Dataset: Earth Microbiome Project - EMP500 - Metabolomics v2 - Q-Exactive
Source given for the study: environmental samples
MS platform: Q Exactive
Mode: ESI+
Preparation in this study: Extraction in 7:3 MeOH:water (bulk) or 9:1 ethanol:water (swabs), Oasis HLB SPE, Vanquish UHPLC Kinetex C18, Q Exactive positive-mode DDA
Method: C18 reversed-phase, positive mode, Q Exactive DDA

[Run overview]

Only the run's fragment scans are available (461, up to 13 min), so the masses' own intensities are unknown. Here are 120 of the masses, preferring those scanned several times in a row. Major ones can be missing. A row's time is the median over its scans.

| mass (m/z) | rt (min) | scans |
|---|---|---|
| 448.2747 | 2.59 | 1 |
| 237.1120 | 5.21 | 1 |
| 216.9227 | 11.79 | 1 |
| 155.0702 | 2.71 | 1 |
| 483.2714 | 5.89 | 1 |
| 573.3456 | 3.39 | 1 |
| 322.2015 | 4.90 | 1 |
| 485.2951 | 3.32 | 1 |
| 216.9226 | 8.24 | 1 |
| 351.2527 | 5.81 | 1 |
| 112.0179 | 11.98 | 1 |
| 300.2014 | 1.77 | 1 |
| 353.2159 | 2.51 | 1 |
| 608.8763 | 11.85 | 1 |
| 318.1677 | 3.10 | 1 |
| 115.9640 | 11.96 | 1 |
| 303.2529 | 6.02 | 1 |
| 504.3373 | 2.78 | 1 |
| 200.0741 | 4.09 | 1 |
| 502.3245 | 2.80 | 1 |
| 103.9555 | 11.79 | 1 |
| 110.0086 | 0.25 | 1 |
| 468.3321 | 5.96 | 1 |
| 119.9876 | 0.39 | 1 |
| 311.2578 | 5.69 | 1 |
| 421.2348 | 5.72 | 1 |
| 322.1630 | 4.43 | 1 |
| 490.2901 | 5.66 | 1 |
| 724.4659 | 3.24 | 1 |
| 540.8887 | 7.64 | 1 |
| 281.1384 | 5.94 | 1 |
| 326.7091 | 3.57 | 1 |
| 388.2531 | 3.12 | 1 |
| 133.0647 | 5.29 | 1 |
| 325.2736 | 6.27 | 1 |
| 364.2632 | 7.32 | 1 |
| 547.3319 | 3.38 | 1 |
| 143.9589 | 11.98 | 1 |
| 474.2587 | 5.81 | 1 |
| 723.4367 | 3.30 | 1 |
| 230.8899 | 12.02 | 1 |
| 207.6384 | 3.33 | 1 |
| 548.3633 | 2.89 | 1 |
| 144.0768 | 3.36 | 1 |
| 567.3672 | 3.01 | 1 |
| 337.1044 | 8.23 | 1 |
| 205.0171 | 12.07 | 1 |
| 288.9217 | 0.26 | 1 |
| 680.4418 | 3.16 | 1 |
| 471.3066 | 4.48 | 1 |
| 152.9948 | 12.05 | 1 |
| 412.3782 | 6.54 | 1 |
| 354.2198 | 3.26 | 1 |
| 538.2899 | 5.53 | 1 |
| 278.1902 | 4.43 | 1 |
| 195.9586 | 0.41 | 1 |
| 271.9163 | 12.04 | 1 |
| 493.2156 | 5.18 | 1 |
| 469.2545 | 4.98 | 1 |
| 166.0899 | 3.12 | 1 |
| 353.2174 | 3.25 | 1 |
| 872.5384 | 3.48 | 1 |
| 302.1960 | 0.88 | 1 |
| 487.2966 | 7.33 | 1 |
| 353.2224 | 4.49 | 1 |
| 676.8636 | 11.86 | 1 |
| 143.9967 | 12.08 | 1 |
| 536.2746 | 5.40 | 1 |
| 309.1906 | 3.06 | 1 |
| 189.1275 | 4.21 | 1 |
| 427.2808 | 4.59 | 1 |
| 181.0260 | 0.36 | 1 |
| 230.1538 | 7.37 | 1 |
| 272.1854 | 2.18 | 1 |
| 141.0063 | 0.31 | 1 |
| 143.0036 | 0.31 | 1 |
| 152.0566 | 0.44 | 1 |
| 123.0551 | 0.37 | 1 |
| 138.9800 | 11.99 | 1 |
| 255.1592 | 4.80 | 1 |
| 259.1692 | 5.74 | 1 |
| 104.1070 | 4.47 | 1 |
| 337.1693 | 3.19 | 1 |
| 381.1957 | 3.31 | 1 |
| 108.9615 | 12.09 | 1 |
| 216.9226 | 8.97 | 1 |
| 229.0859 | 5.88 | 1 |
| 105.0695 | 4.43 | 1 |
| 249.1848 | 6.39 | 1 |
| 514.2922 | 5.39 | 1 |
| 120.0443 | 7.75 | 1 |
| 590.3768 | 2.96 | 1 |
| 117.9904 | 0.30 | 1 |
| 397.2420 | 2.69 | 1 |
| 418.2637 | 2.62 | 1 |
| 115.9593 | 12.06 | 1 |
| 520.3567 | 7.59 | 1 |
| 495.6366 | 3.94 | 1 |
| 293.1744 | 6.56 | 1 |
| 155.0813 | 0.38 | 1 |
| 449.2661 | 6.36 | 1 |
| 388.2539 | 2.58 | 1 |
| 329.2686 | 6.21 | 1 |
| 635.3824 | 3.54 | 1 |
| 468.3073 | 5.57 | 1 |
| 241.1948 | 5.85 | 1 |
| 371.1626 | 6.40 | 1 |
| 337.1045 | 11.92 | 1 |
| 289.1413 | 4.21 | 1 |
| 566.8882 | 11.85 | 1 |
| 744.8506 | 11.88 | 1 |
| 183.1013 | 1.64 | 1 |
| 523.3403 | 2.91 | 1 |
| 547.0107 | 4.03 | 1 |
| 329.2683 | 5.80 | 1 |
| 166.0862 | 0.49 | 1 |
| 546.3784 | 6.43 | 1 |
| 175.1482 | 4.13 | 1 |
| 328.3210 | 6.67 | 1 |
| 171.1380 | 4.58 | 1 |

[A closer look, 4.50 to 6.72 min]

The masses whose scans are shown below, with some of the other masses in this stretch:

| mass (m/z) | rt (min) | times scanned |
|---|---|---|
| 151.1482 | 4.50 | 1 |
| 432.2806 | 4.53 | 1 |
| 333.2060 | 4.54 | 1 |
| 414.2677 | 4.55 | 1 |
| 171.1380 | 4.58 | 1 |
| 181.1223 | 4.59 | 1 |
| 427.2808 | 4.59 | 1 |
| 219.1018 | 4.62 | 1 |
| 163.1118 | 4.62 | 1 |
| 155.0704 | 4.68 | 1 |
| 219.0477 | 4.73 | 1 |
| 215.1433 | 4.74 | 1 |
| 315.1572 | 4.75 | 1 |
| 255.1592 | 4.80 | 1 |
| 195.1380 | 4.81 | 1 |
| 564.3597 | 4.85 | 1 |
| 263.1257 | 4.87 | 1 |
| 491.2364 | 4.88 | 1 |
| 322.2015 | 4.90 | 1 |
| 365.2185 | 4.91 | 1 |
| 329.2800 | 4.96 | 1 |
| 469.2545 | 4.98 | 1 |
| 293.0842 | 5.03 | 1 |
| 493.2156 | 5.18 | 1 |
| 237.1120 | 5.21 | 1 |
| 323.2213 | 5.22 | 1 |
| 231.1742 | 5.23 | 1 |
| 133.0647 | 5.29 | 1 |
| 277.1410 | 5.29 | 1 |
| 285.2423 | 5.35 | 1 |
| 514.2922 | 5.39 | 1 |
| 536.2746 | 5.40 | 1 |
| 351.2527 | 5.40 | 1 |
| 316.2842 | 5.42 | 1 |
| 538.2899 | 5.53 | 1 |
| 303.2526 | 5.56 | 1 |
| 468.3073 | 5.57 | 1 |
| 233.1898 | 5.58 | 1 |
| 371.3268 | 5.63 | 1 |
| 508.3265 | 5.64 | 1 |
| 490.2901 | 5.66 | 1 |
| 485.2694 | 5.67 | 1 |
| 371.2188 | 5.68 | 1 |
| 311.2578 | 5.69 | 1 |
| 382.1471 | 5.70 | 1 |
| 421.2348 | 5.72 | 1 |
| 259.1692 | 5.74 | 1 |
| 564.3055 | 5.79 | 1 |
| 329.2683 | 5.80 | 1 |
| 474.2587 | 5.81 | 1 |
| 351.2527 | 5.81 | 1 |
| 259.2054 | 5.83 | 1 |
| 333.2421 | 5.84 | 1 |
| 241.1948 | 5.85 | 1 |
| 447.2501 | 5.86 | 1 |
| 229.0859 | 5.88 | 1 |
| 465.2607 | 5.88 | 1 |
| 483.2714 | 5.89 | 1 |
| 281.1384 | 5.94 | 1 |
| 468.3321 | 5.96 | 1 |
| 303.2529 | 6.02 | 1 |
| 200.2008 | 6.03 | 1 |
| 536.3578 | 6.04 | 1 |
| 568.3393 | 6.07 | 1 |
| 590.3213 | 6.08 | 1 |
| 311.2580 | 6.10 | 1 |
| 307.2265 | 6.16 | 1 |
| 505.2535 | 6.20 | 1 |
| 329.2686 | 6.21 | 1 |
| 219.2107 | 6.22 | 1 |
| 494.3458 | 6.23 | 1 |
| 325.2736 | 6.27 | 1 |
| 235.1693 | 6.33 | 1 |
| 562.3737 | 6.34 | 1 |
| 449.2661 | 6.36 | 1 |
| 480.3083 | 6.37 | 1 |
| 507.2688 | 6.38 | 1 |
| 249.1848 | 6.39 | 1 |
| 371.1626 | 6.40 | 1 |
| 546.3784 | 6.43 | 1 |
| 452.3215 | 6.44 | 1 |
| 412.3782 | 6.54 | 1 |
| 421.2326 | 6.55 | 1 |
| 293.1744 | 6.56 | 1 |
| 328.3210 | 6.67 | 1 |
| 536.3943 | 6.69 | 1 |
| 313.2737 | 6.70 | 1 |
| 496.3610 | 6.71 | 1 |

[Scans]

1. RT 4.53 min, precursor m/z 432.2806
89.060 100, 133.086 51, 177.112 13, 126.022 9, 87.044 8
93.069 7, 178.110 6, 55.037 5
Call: Likely Nonaethylene glycol, OCCOCCOCCOCCOCCOCCOCCOCCOCCO (C18H38O10, [M+NH4]+). Likely class: Organooxygen compounds.
Chance of each structure for C18H38O10 [M+NH4]+:
  Nonaethylene glycol, OCCOCCOCCOCCOCCOCCOCCOCCOCCO: 0.85
  not listed: 0.15
Annotated peaks:
  87.044 C4H7O2+
  89.060 C4H9O2+ (*CCOCCO)
  93.069 C7H9+
  133.086 C6H13O3+ (*CCOCCOCCO)
  177.112 C8H17O4+ (*CCOCCOCCOCCO)

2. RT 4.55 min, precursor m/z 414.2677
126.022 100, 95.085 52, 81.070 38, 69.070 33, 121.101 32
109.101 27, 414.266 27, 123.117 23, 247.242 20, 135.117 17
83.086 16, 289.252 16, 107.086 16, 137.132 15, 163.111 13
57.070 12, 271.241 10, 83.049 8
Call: Tentatively the lipid FA 20:3 amide of taurine (C22H39NO4S, [M+H]+).
Annotated peaks:
  57.070 C4H9+
  69.070 C5H9+
  81.070 C6H9+
  83.049 C5H7O+
  83.086 C6H11+
  95.085 C7H11+
  107.086 C8H11+
  109.101 C8H13+
  121.101 C9H13+
  123.117 C9H15+
  126.022 C2H8NO3S+
  135.117 C10H15+
  137.132 C10H17+
  163.111 C11H15O+
  247.242 C18H31+
  271.241 C20H31+
  289.252 C20H33O+
  414.266 C22H40NO4S+ precursor

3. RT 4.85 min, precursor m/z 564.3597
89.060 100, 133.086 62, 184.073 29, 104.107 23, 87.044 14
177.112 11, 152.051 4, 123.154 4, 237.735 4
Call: The ion is C24H54NO13+. Likely class: Organooxygen compounds.
Annotated peaks:
  87.044 C4H7O2+
  89.060 C4H9O2+
  133.086 C6H13O3+
  177.112 C8H17O4+

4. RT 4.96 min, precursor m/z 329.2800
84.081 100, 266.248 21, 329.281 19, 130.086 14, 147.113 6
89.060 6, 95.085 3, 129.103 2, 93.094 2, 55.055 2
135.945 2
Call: Neutral formula C18H36N2O3 ([M+H]+); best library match Lauroyl Lysine, SMILES CCCCCCCCCCCC(=O)NCCCCC(N)C(=O)O. Chain isomers are possible. Belongs to Carboxylic acids and derivatives.
Annotated peaks:
  84.081 C5H10N+
  129.103 C6H13N2O+
  130.086 C6H12NO2+
  147.113 C6H15N2O2+
  266.248 C17H32NO+ (CH5NO2 lost)
  329.281 C18H37N2O3+ precursor

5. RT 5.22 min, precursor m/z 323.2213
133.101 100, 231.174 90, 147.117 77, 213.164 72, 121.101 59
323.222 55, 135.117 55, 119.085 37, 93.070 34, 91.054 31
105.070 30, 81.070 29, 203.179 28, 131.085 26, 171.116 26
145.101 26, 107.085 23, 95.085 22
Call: Level 3: related to the [M+H]+ ion of Dihydrotestosterone, CC12CCC3C(CCC4CC(=O)CCC43C)C1CCC2O, with +O2 (+31.9898 Da). 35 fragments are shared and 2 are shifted. So [M+H]+ of C19H30O4. Treat the relationship as a lead only.
Annotated peaks:
  81.070 C6H9+
  91.054 C7H7+
  93.070 C7H9+
  95.085 C7H11+
  105.070 C8H9+
  107.085 C8H11+
  119.085 C9H11+
  121.101 C9H13+
  131.085 C10H11+
  133.101 C10H13+
  135.117 C10H15+
  145.101 C11H13+
  147.117 C11H15+
  171.116 C13H15+
  203.179 C15H23+
  213.164 C16H21+
  323.222 C19H31O4+ precursor

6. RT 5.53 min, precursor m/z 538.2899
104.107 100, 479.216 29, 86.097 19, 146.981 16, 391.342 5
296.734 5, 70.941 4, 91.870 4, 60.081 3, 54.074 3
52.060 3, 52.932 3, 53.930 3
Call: Tentatively the lipid LPC 18:4 (C26H46NO7P, [M+Na]+).
Annotated peaks:
  86.097 C5H12N+
  104.107 C5H14NO+
  146.981 C2H5NaO4P+
  479.216 C23H37NaO7P+ (C3H9N lost)

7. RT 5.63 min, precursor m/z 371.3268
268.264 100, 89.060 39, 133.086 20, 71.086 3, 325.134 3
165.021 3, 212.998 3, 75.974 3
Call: Ion formula probably C21H43N2O3+. Likely class: Carboxylic acids and derivatives. Another ion of the same compound would help confirm this.
Annotated peaks:
  268.264 C17H34NO+

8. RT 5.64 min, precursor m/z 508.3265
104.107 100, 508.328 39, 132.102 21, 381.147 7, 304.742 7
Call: Tentatively CCC=CCC=CCC=CCC=CCC=CCC(=O)OCC(O)COC(OCC[N+](C)(C)C)C(=O)[O-] or a related isomer (C28H45NO7, [M+H]+). This scan alone may not settle the call.
Annotated peaks:
  104.107 C5H14NO+
  132.102 C6H14NO2+
  508.328 C28H46NO7+ precursor

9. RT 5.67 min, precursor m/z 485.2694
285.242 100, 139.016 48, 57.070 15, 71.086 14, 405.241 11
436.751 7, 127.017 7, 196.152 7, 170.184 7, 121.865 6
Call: Fragments with one fitting formula: 71.086 C5H11+, 57.070 C4H9+.

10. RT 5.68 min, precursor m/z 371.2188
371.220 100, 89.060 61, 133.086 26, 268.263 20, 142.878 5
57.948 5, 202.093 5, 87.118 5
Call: Ion formula probably C21H32NaO4+. This scan alone may not settle the call.

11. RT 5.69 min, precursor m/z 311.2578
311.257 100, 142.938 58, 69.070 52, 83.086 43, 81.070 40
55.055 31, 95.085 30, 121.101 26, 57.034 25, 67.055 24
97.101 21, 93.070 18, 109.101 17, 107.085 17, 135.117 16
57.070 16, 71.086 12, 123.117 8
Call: The ion is C19H35O3+. Likely class: Glycerolipids.
Annotated peaks:
  55.055 C4H7+
  57.034 C3H5O+
  57.070 C4H9+
  67.055 C5H7+
  69.070 C5H9+
  71.086 C5H11+
  81.070 C6H9+
  83.086 C6H11+
  93.070 C7H9+
  95.085 C7H11+
  97.101 C7H13+
  107.085 C8H11+
  109.101 C8H13+
  121.101 C9H13+
  123.117 C9H15+
  135.117 C10H15+
  311.257 C19H35O3+ precursor

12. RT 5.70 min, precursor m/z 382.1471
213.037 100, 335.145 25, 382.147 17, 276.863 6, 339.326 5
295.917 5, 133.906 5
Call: Ranked ion formulas (unconfirmed): C22H24NO3S+ 0.68. Top candidate: [M+H]+ of C22H23NO3S.

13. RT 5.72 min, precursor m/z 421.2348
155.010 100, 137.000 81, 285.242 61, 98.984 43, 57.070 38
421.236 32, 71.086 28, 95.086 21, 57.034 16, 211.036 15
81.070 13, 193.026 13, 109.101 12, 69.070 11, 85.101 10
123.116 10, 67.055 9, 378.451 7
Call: Likely the lipid LPG 14:0 (C20H41O9P, [M+H-2H2O]+).
Annotated peaks:
  57.034 C3H5O+
  57.070 C4H9+
  67.055 C5H7+
  69.070 C5H9+
  71.086 C5H11+
  81.070 C6H9+
  85.101 C6H13+
  95.086 C7H11+
  98.984 H4O4P+
  109.101 C8H13+
  123.116 C9H15+
  137.000 C3H6O4P+
  155.010 C3H8O5P+
  193.026 C6H10O5P+
  211.036 C6H12O6P+
  285.242 C17H33O3+
  421.236 C20H38O7P+ precursor

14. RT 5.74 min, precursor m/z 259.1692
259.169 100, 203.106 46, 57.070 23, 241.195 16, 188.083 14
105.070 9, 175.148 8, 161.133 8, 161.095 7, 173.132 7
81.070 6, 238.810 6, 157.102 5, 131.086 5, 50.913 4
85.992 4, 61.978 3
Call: The ion is C17H23O2+. This scan alone may not settle the call.
Annotated peaks:
  57.070 C4H9+
  81.070 C6H9+
  105.070 C8H9+
  131.086 C10H11+
  157.102 C12H13+
  161.095 C11H13O+ (C6H10O lost)
  161.133 C12H17+ (C5H6O2 lost)
  173.132 C13H17+ (C4H6O2 lost)
  175.148 C13H19+ (C4H4O2 lost)
  188.083 C12H12O2+•
  203.106 C13H15O2+ (C4H8 lost)
  259.169 C17H23O2+ precursor

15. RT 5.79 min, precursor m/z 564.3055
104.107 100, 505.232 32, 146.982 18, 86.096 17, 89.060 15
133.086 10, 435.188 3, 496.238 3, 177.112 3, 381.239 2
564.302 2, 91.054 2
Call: Tentatively the lipid LPC 20:5 (C28H48NO7P, [M+Na]+).
Annotated peaks:
  86.096 C5H12N+
  104.107 C5H14NO+
  146.982 C2H5NaO4P+
  505.232 C25H39NaO7P+ (C3H9N lost)
  564.302 C28H48NNaO7P+ precursor

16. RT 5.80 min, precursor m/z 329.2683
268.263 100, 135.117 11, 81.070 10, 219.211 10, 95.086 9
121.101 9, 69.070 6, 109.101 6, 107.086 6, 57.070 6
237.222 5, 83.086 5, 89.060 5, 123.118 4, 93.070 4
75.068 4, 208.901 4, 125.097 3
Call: The ion is C19H37O4+.

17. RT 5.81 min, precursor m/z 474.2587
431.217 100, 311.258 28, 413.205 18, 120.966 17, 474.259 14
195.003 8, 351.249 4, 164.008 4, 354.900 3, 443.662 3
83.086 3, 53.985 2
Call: Tentatively the lipid LPE 16:1 (C21H42NO7P, [M+Na]+).
Annotated peaks:
  195.003 C3H9NaO6P+
  311.258 C19H35O3+
  413.205 C19H35NaO6P+ (C2H7NO lost)
  431.217 C19H37NaO7P+ (C2H5N lost)
  474.259 C21H42NNaO7P+ precursor

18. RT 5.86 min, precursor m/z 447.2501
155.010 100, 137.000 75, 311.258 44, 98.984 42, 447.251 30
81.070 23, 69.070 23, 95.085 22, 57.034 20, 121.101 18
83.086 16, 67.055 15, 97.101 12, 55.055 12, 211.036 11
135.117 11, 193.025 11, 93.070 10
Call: Ion formula probably C22H40O7P+. Another ion of the same compound would help confirm this.
Annotated peaks:
  55.055 C4H7+
  57.034 C3H5O+
  67.055 C5H7+
  69.070 C5H9+
  81.070 C6H9+
  83.086 C6H11+
  93.070 C7H9+
  95.085 C7H11+
  97.101 C7H13+
  98.984 H4O4P+
  121.101 C9H13+
  135.117 C10H15+
  137.000 C3H6O4P+
  155.010 C3H8O5P+
  193.025 C6H10O5P+
  211.036 C6H12O6P+
  311.258 C19H35O3+
  447.251 C22H40O7P+ precursor

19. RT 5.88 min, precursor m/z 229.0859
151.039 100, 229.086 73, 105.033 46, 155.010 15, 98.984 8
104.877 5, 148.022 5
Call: Tentatively oxybenzone, COc1ccc(C(=O)c2ccccc2)c(O)c1 (C14H12O3, [M+H]+). Likely class: Benzene and substituted derivatives.
Chance of each structure for C14H12O3 [M+H]+:
  oxybenzone, COc1ccc(C(=O)c2ccccc2)c(O)c1: 0.55
  (2-hydroxy-5-methoxyphenyl)-phenylmethanone, COc1ccc(O)c(C(=O)c2ccccc2)c1: 0.08
  (4-hydroxy-3-methoxyphenyl)-phenylmethanone, COc1cc(C(=O)c2ccccc2)ccc1O: 0.04
  not listed: 0.33
Annotated peaks:
  105.033 C7H5O+
  151.039 C8H7O3+ (C6H6 lost)
  229.086 C14H13O3+ precursor

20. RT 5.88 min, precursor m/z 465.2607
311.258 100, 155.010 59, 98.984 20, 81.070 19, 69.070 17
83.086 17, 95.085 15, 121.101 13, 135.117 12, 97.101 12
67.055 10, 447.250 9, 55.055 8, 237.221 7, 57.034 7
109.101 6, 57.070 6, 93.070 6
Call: Ion formula probably C22H42O8P+. Likely class: Glycerophospholipids.
Annotated peaks:
  55.055 C4H7+
  57.034 C3H5O+
  57.070 C4H9+
  67.055 C5H7+
  69.070 C5H9+
  81.070 C6H9+
  83.086 C6H11+
  93.070 C7H9+
  95.085 C7H11+
  97.101 C7H13+
  98.984 H4O4P+
  109.101 C8H13+
  121.101 C9H13+
  135.117 C10H15+
  155.010 C3H8O5P+
  237.221 C16H29O+
  311.258 C19H35O3+
  447.250 C22H40O7P+ (H2O lost)

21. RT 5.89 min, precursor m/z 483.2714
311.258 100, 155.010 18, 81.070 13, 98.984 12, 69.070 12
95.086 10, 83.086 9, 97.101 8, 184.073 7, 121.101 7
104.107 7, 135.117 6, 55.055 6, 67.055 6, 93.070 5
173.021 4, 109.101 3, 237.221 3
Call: Likely formula C22H43O9P ([M+H]+, ion C22H44O9P+). Likely class: Glycerophospholipids.
Annotated peaks:
  55.055 C4H7+
  67.055 C5H7+
  69.070 C5H9+
  81.070 C6H9+
  83.086 C6H11+
  93.070 C7H9+
  95.086 C7H11+
  97.101 C7H13+
  98.984 H4O4P+
  121.101 C9H13+
  135.117 C10H15+
  155.010 C3H8O5P+
  311.258 C19H35O3+

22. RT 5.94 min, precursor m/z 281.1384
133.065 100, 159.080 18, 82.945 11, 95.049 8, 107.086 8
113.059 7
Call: Likely formula C15H20O5 ([M+H]+, ion C15H21O5+).
Annotated peaks:
  95.049 C6H7O+
  107.086 C8H11+
  113.059 C6H9O2+
  133.065 C9H9O+
  159.080 C11H11O+

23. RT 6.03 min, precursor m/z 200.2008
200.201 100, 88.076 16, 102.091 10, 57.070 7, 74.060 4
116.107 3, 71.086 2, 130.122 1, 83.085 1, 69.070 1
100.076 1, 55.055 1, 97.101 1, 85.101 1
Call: Likely Dodecanamide, CCCCCCCCCCCC(N)=O or a close isomer (C12H25NO, [M+H]+). Likely class: Fatty Acyls.
Annotated peaks:
  55.055 C4H7+
  57.070 C4H9+
  69.070 C5H9+
  71.086 C5H11+
  74.060 C3H8NO+
  83.085 C6H11+
  88.076 C4H10NO+
  100.076 C5H10NO+
  102.091 C5H12NO+ (C7H14 lost)
  116.107 C6H14NO+ (C6H12 lost)
  130.122 C7H16NO+ (C5H10 lost)
  200.201 C12H26NO+ precursor

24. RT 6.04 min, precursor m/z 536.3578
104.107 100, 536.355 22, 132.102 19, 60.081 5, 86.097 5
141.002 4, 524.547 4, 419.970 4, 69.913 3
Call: Ranked ion formulas (unconfirmed): C30H50NO7+ 0.75. Top candidate: [M+H]+ of C30H49NO7. Assuming C30H50NO7+: assigned ions: 132.102 C6H14NO2+, 104.107 C5H14NO+, 86.097 C5H12N+, 60.081 C3H10N+.

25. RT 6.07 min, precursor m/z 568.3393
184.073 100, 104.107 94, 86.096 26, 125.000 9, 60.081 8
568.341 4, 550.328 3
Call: [M+H]+ of LPC 22:6, C30H50NO7P (rule-based lipid annotation).
Annotated peaks:
  60.081 C3H10N+
  86.096 C5H12N+
  104.107 C5H14NO+
  125.000 C2H6O4P+
  184.073 C5H15NO4P+
  568.341 C30H51NO7P+ precursor

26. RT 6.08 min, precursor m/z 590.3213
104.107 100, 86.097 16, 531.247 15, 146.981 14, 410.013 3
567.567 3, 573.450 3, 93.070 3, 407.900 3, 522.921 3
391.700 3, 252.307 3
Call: Appears at about the same time as scan 25, and the two masses fit one molecule, C30H50NO7P, as [M+H]+ there and [M+Na]+ here. Tentatively the lipid LPC 22:6 (C30H50NO7P, [M+Na]+).
Annotated peaks:
  86.097 C5H12N+
  104.107 C5H14NO+
  146.981 C2H5NaO4P+
  531.247 C27H41NaO7P+ (C3H9N lost)

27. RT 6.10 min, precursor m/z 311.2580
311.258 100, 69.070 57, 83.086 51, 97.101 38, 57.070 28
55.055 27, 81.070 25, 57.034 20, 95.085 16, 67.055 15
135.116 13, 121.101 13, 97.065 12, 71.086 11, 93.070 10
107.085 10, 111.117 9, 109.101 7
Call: Likely formula C19H36O4 ([M+H-H2O]+, ion C19H35O3+). Likely class: Glycerolipids.
Annotated peaks:
  55.055 C4H7+
  57.034 C3H5O+
  57.070 C4H9+
  67.055 C5H7+
  69.070 C5H9+
  71.086 C5H11+
  81.070 C6H9+
  83.086 C6H11+
  93.070 C7H9+
  95.085 C7H11+
  97.065 C6H9O+
  97.101 C7H13+
  107.085 C8H11+
  109.101 C8H13+
  111.117 C8H15+
  121.101 C9H13+
  135.116 C10H15+
  311.258 C19H35O3+ precursor

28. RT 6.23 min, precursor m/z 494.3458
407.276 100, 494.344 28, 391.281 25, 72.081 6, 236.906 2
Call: Ion formula probably C26H49NNaO6+. This scan alone may not settle the call.
Annotated peaks:
  72.081 C4H10N+
  391.281 C22H40NaO4+
  407.276 C22H40NaO5+ (C4H9NO lost)
  494.344 C26H49NNaO6+ precursor

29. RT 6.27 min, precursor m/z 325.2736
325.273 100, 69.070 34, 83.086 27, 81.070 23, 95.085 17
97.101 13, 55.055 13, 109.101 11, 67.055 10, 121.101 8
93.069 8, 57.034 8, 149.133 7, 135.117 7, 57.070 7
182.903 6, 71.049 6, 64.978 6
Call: Tentatively the lipid MG 17:1 (C20H38O4, [M+H-H2O]+).
Annotated peaks:
  55.055 C4H7+
  57.034 C3H5O+
  57.070 C4H9+
  67.055 C5H7+
  69.070 C5H9+
  71.049 C4H7O+
  81.070 C6H9+
  83.086 C6H11+
  93.069 C7H9+
  95.085 C7H11+
  97.101 C7H13+
  109.101 C8H13+
  121.101 C9H13+
  135.117 C10H15+
  149.133 C11H17+
  325.273 C20H37O3+ precursor

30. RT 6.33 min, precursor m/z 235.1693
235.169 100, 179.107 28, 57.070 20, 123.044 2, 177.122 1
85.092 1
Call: Likely 3,5-Ditert-butyl-4-hydroxybenzaldehyde, CC(C)(C)c1cc(C=O)cc(C(C)(C)C)c1O (C15H22O2, [M+H]+).
Chance of each structure for C15H22O2 [M+H]+:
  3,5-Ditert-butyl-4-hydroxybenzaldehyde, CC(C)(C)c1cc(C=O)cc(C(C)(C)C)c1O: 0.88
  3,5-Di-tert-butylsalicylaldehyde, CC(C)(C)c1cc(C=O)c(O)c(C(C)(C)C)c1: 0.06
  not listed: 0.06
Annotated peaks:
  57.070 C4H9+ (*C(C)(C)C)
  123.044 C7H7O2+
  179.107 C11H15O2+ (*c1cc(C=O)cc(C(C)(C)C)c1O)
  235.169 C15H23O2+ precursor

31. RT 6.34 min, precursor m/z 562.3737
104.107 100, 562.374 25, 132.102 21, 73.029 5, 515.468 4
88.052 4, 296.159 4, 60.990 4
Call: Tentatively LDGCC 22:6, CCC=CCC=CCC=CCC=CCC=CCC=CCCC(=O)OCC(O)COC(OCC[N+](C)(C)C)C(=O)[O-] or a related isomer (C32H51NO7, [M+H]+).
Annotated peaks:
  73.029 C3H5O2+
  104.107 C5H14NO+
  132.102 C6H14NO2+
  562.374 C32H52NO7+ precursor

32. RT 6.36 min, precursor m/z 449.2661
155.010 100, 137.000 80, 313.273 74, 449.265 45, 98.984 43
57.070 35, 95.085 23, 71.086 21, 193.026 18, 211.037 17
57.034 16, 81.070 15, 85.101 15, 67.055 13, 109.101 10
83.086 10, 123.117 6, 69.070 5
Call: Ion formula probably C22H42O7P+. Another ion of the same compound would help confirm this.
Annotated peaks:
  57.034 C3H5O+
  57.070 C4H9+
  67.055 C5H7+
  69.070 C5H9+
  71.086 C5H11+
  81.070 C6H9+
  83.086 C6H11+
  85.101 C6H13+
  95.085 C7H11+
  98.984 H4O4P+
  109.101 C8H13+
  123.117 C9H15+
  137.000 C3H6O4P+
  155.010 C3H8O5P+
  193.026 C6H10O5P+
  211.037 C6H12O6P+
  313.273 C19H37O3+
  449.265 C22H42O7P+ precursor

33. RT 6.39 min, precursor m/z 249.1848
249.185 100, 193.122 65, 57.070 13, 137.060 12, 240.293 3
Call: Likely 3',5'-Bis(tert-butyl)-4'-hydroxyacetophenone, CC(=O)c1cc(C(C)(C)C)c(O)c(C(C)(C)C)c1 (C16H24O2, [M+H]+).
Chance of each structure for C16H24O2 [M+H]+:
  3',5'-Bis(tert-butyl)-4'-hydroxyacetophenone, CC(=O)c1cc(C(C)(C)C)c(O)c(C(C)(C)C)c1: 0.76
  1-(3,5-ditert-butyl-2-hydroxyphenyl)ethanone, CC(=O)c1cc(C(C)(C)C)cc(C(C)(C)C)c1O: 0.03
  7-tert-butyl-2,2,8-trimethyl-3,4-dihydrochromen-6-ol, Cc1c2c(cc(O)c1C(C)(C)C)CCC(C)(C)O2: 0.03
  not listed: 0.18
Annotated peaks:
  57.070 C4H9+ (*C(C)(C)C)
  137.060 C8H9O2+
  193.122 C12H17O2+ (*c1cc(C(C)=O)cc(C(C)(C)C)c1O)
  249.185 C16H25O2+ precursor

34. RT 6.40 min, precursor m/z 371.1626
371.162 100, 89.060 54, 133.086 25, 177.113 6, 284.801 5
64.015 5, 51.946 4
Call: Fragments with one fitting formula: 133.086 C6H13O3+, 89.060 C4H9O2+. Possible markers: 133.086 (polyethylene glycol unit), 89.060 (polyethylene glycol unit).

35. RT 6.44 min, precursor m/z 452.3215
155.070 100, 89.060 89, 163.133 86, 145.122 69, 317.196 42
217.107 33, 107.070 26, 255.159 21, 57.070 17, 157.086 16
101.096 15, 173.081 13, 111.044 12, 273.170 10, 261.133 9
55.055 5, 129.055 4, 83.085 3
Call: Likely Bis[2-(2-butoxyethoxy)ethyl] hexandioate, CCCCOCCOCCOC(=O)CCCCC(=O)OCCOCCOCCCC (C22H42O8, [M+NH4]+).
Chance of each structure for C22H42O8 [M+NH4]+:
  Bis[2-(2-butoxyethoxy)ethyl] hexandioate, CCCCOCCOCCOC(=O)CCCCC(=O)OCCOCCOCCCC: 0.71
  bis[2-(2-butoxyethoxy)ethyl] 2-propylpropanedioate, CCCCOCCOCCOC(=O)C(CCC)C(=O)OCCOCCOCCCC: 0.03
  not listed: 0.26
Annotated peaks:
  55.055 C4H7+
  57.070 C4H9+ (*CCCC)
  89.060 C4H9O2+
  101.096 C6H13O+ (*CCOCCCC)
  107.070 C4H11O3+
  111.044 C6H7O2+
  145.122 C8H17O2+ (*CCOCCOCCCC)
  155.070 C8H11O3+
  157.086 C8H13O3+
  163.133 C8H19O3+ (*OCCOCCOCCCC)
  173.081 C8H13O4+
  217.107 C10H17O5+

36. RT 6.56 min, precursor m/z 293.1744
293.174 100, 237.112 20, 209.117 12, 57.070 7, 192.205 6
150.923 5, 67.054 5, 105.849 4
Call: Ion formula probably C17H25O4+.
Annotated peaks:
  57.070 C4H9+
  67.054 C5H7+
  209.117 C12H17O3+ (C5H8O lost)
  237.112 C13H17O4+ (C4H8 lost)
  293.174 C17H25O4+ precursor

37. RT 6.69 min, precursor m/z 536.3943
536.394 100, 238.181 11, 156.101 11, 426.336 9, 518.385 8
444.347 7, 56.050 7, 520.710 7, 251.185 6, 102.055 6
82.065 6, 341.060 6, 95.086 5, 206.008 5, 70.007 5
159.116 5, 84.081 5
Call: Ion formula probably C31H54NO6+.
Annotated peaks:
  56.050 C3H6N+
  82.065 C5H8N+
  84.081 C5H10N+
  95.086 C7H11+
  102.055 C4H8NO2+
  156.101 C8H14NO2+
  159.116 C12H15+
  238.181 C14H24NO2+
  251.185 C12H27O5+
  426.336 C28H44NO2+
  444.347 C28H46NO3+ (C3H8O3 lost)
  518.385 C31H52NO5+ (H2O lost)
  536.394 C31H54NO6+ precursor

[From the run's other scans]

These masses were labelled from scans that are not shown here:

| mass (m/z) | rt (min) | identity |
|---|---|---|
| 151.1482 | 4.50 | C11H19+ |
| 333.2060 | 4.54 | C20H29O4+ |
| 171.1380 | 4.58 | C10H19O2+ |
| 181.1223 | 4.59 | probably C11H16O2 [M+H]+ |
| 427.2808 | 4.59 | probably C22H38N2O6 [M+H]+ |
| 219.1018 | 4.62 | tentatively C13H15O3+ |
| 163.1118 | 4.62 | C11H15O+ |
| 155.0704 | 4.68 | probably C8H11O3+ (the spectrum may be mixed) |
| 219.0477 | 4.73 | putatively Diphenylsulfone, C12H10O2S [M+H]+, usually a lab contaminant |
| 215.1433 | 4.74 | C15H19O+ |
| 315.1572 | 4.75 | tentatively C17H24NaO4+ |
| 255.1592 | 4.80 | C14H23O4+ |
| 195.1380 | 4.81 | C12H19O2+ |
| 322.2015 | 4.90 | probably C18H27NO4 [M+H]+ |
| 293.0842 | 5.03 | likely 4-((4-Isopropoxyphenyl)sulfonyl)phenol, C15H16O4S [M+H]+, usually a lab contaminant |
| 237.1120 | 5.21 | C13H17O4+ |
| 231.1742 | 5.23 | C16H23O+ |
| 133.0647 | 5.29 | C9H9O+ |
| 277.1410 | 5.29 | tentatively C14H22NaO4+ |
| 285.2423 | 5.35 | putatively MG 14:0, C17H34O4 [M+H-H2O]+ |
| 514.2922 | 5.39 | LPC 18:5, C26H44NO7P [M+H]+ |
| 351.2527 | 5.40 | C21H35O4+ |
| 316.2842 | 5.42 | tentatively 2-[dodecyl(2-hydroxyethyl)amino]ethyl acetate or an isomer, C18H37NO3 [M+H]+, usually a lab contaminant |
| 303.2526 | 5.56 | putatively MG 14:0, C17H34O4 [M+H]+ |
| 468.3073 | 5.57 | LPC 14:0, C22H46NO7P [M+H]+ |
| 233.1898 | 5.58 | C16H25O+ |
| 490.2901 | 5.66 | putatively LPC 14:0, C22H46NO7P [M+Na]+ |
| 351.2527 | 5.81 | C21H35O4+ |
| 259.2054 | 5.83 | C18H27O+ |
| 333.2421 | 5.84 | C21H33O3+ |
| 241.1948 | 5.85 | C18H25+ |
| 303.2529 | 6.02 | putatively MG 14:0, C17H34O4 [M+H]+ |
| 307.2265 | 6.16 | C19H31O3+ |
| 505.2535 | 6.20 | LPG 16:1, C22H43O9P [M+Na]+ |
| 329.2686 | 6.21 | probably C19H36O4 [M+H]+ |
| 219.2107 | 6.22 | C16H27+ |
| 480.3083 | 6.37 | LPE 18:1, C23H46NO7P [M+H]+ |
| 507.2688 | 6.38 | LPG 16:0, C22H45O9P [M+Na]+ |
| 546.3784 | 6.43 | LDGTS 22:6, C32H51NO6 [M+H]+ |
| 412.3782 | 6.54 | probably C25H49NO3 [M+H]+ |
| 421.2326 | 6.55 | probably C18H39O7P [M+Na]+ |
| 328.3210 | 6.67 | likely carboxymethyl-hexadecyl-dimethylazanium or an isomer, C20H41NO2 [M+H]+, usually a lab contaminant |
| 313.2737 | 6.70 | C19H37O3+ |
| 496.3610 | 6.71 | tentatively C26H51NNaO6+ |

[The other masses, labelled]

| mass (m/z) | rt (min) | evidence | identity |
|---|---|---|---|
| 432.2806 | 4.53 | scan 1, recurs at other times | likely Nonaethylene glycol, C18H38O10 [M+NH4]+, usually a lab contaminant (perhaps background, or a peak's tail) |
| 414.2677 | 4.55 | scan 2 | tentatively FA 20:3 amide of taurine, C22H39NO4S [M+H]+ |
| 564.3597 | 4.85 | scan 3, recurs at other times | C24H54NO13+ (perhaps background, or a peak's tail) |
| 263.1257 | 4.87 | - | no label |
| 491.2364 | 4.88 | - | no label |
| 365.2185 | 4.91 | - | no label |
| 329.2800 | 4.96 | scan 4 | putatively Lauroyl Lysine or an isomer, C18H36N2O3 [M+H]+ |
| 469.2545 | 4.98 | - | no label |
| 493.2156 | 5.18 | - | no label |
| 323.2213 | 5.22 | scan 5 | probably C19H30O4 [M+H]+ |
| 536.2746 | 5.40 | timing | probably [M+Na]+ of the molecule that gives 514.2922 (LPC 18:5) |
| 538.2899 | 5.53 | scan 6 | tentatively LPC 18:4, C26H46NO7P [M+Na]+ |
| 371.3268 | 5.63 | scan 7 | tentatively C21H43N2O3+ |
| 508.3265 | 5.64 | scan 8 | tentatively CCC=CCC=CCC=CCC=CCC=CCC(=O)OCC(O)COC(OCC[N+](C)(C)C)C(=O)[O-] or an isomer, C28H45NO7 [M+H]+ |
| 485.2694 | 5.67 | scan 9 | no label |
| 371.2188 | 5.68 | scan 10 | tentatively C21H32NaO4+ |
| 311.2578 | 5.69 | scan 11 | C19H35O3+ |
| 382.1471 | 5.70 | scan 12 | no label |
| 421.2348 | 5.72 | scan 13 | likely LPG 14:0, C20H41O9P [M+H-2H2O]+ |
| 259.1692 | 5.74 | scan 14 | probably C17H23O2+ |
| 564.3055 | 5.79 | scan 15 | tentatively LPC 20:5, C28H48NO7P [M+Na]+ |
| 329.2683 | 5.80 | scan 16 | probably C19H37O4+ |
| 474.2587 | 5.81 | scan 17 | tentatively LPE 16:1, C21H42NO7P [M+Na]+ |
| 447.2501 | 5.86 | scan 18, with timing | probably [M+H-2H2O]+ of the molecule that gives 483.2714 (C22H43O9P) |
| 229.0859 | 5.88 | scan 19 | tentatively oxybenzone, C14H12O3 [M+H]+ |
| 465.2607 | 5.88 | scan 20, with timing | probably [M+H-H2O]+ of the molecule that gives 483.2714 (C22H43O9P) |
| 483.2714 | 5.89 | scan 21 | probably C22H43O9P [M+H]+ |
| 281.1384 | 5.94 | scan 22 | probably C15H20O5 [M+H]+ |
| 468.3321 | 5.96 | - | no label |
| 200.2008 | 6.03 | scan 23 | likely Dodecanamide or an isomer, C12H25NO [M+H]+, usually a lab contaminant |
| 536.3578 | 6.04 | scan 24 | no label |
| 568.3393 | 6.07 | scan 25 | LPC 22:6, C30H50NO7P [M+H]+ |
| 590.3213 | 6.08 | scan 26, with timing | probably [M+Na]+ of the molecule that gives 568.3393 (LPC 22:6) |
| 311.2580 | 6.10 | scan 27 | probably C19H36O4 [M+H-H2O]+ |
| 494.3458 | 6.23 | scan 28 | tentatively C26H49NNaO6+ |
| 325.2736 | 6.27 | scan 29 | tentatively MG 17:1, C20H38O4 [M+H-H2O]+ |
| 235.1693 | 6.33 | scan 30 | likely 3,5-Ditert-butyl-4-hydroxybenzaldehyde, C15H22O2 [M+H]+, usually a lab contaminant |
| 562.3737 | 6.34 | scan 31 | tentatively LDGCC 22:6 or an isomer, C32H51NO7 [M+H]+ |
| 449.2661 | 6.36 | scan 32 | tentatively C22H42O7P+ |
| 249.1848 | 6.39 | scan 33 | likely 3',5'-Bis(tert-butyl)-4'-hydroxyacetophenone, C16H24O2 [M+H]+, usually a lab contaminant |
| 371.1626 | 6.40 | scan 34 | no label |
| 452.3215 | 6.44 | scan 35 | likely Bis[2-(2-butoxyethoxy)ethyl] hexandioate, C22H42O8 [M+NH4]+, usually a lab contaminant |
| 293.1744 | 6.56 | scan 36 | tentatively C17H25O4+ |
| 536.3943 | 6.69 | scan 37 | tentatively C31H54NO6+ |

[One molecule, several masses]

- At 5.39 min, 2 masses probably come from one molecule, LPC 18:5 (C26H44NO7P): 514.2922 [M+H]+ and 536.2746 [M+Na]+.
- At 5.89 min, 3 masses probably come from one molecule, C22H43O9P: 483.2714 [M+H]+, 465.2607 [M+H-H2O]+ and 447.2501 [M+H-2H2O]+.
- At 6.07 min, 2 masses probably come from one molecule, LPC 22:6 (C30H50NO7P): 568.3393 [M+H]+ and 590.3213 [M+Na]+.